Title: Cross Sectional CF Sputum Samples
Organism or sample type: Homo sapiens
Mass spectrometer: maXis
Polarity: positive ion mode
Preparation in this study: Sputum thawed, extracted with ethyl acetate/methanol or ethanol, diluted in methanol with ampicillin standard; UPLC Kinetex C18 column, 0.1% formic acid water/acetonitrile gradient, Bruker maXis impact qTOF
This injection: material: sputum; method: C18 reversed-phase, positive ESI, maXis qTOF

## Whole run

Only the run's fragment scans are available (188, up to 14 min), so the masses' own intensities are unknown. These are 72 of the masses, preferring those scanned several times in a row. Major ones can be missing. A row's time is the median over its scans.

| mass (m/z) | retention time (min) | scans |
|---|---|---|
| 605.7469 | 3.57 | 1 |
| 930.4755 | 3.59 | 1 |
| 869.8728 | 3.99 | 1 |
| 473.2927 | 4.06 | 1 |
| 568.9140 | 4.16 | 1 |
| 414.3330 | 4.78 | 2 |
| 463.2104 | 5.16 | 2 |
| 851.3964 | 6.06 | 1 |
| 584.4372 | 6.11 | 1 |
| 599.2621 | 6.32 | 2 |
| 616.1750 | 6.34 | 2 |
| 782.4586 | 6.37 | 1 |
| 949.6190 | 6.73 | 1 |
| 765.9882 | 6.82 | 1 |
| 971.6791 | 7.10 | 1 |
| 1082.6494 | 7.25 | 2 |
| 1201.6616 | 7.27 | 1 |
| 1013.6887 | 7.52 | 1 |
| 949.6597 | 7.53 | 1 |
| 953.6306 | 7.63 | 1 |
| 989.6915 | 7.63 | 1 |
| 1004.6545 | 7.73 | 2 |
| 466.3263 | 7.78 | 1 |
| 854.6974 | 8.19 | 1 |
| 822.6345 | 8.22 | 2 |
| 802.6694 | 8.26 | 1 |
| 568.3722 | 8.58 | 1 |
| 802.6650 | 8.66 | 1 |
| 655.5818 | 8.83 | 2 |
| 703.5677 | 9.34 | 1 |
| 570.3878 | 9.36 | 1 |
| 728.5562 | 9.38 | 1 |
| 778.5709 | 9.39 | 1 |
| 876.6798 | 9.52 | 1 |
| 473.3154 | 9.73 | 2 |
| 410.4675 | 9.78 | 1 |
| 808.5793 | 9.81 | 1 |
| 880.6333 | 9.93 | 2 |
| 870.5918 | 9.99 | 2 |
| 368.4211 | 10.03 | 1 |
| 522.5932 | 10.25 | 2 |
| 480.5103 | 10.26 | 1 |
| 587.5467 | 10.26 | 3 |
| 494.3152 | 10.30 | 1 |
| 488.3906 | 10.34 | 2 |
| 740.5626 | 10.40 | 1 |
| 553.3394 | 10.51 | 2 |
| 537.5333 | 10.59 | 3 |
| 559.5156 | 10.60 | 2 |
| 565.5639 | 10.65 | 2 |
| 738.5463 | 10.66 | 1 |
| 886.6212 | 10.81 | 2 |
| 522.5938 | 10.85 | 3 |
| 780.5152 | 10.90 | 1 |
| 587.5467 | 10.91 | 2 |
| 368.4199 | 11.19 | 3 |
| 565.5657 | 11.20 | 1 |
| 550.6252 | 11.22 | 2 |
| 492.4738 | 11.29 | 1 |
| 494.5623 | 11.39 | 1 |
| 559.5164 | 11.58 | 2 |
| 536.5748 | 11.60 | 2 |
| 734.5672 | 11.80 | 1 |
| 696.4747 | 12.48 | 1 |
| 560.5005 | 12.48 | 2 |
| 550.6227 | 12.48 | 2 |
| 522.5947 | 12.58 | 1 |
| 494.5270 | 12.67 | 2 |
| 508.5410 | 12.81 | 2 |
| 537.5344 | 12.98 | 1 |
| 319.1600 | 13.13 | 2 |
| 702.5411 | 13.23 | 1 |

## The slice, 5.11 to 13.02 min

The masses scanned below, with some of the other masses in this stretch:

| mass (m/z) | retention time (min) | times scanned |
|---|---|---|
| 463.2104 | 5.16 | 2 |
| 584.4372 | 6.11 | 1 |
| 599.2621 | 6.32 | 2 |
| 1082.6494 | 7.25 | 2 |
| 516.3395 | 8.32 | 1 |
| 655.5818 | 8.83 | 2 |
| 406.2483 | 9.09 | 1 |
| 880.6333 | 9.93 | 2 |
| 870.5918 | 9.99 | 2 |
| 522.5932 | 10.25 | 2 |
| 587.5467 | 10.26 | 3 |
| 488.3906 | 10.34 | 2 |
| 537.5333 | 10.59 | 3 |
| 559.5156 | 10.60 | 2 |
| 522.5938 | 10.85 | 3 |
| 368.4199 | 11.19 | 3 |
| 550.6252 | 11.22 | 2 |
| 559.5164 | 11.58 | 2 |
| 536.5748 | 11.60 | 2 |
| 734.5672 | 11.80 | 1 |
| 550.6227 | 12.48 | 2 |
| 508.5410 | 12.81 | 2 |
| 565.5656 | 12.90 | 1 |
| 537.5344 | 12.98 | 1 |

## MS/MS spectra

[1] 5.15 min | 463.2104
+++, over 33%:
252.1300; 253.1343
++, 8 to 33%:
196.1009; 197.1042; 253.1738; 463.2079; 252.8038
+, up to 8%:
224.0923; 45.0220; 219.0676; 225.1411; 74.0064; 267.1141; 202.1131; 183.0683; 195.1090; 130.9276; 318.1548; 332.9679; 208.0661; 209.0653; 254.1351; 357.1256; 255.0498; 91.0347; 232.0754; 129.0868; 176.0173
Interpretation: Tentative composition C28H32ClN2O2+. A better scan would help confirm this.

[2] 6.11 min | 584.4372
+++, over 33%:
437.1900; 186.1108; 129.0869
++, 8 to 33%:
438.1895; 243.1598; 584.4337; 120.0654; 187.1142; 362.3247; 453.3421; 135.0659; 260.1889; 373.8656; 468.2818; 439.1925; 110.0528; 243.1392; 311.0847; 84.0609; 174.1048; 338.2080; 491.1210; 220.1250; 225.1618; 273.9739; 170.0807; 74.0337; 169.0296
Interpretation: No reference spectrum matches. No confident formula.

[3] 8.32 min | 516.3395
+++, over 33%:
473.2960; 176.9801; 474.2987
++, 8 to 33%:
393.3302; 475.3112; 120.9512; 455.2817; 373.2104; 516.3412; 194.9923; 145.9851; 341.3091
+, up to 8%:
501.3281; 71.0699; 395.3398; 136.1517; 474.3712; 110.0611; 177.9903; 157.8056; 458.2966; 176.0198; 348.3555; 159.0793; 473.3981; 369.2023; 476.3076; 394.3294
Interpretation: Tentative composition C25H52NNaO6P+. A better scan would help confirm this.

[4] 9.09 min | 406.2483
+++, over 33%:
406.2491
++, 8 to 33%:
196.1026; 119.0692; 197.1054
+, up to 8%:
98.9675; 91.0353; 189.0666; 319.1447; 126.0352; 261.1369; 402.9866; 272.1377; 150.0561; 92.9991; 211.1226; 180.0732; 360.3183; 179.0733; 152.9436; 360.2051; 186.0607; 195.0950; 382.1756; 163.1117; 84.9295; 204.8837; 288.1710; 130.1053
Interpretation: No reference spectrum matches. No confident formula. Losses from the precursor: C2H6O to 360.2051.

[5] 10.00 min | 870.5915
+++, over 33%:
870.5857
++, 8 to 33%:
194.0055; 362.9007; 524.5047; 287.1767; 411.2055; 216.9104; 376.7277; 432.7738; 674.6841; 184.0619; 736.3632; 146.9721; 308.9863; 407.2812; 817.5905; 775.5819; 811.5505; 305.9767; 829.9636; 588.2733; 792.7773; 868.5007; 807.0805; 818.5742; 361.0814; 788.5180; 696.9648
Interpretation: Ion formula C45H85NNaO13+; adduct and structure open. Another ion of the same compound would help confirm this.

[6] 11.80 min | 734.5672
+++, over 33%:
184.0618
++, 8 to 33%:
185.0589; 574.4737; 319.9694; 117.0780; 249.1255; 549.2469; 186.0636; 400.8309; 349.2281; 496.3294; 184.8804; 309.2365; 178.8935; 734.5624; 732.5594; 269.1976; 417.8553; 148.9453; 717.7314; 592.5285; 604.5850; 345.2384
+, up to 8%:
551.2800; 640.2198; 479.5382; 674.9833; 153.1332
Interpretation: Tentative composition C40H81NO8P+. A better scan would help confirm this.

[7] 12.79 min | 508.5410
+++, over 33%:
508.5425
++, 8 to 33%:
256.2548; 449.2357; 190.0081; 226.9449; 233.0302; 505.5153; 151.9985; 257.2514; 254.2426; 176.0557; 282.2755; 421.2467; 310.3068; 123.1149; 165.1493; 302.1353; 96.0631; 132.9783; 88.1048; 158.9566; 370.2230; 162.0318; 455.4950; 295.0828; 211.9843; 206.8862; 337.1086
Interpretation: Tentative composition C34H70NO+. A better scan would help confirm this. Much of the strong signal is not assigned to this ion.

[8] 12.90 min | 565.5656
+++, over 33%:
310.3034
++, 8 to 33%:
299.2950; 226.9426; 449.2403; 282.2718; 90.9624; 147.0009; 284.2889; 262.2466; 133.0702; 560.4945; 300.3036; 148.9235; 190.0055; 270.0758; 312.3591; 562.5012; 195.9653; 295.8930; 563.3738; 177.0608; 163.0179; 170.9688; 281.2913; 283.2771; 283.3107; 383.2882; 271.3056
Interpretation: Tentative composition C36H73N2O2+. This spectrum alone may not be enough to confirm it. Much of the strong signal is not assigned to this ion.

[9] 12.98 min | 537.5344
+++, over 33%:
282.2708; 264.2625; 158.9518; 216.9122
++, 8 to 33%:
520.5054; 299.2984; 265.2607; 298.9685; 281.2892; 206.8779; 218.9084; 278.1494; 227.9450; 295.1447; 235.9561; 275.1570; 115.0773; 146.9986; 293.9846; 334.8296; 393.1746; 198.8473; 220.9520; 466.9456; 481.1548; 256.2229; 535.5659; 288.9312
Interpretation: Tentative composition C34H69N2O2+. A better scan would help confirm this. Much of the strong signal is not assigned to this ion.

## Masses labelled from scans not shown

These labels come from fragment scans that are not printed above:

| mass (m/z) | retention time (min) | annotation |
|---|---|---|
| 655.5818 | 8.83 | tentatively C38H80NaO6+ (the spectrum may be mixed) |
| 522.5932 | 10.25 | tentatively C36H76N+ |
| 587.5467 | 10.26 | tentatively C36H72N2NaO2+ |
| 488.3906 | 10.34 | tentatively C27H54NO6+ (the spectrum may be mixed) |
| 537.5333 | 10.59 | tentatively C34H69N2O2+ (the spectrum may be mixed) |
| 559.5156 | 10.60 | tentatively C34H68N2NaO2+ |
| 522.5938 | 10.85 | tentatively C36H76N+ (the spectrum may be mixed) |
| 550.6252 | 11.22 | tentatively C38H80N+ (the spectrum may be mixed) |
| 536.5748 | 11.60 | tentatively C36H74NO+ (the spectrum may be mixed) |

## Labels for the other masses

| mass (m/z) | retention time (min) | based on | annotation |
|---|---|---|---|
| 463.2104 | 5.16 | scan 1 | tentatively C28H32ClN2O2+ |
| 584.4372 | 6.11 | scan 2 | no label |
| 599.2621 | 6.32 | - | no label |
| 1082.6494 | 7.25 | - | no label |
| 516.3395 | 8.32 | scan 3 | tentatively C25H52NNaO6P+ |
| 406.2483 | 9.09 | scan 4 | no label |
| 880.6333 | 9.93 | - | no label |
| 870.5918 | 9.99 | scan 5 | probably C45H85NNaO13+ |
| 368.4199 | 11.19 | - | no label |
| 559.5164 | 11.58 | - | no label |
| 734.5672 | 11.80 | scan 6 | tentatively C40H81NO8P+ |
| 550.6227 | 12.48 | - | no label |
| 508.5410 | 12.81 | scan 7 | tentatively C34H70NO+ (the spectrum may be mixed) |
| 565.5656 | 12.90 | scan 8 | tentatively C36H73N2O2+ (the spectrum may be mixed) |
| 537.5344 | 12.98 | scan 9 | tentatively C34H69N2O2+ (the spectrum may be mixed) |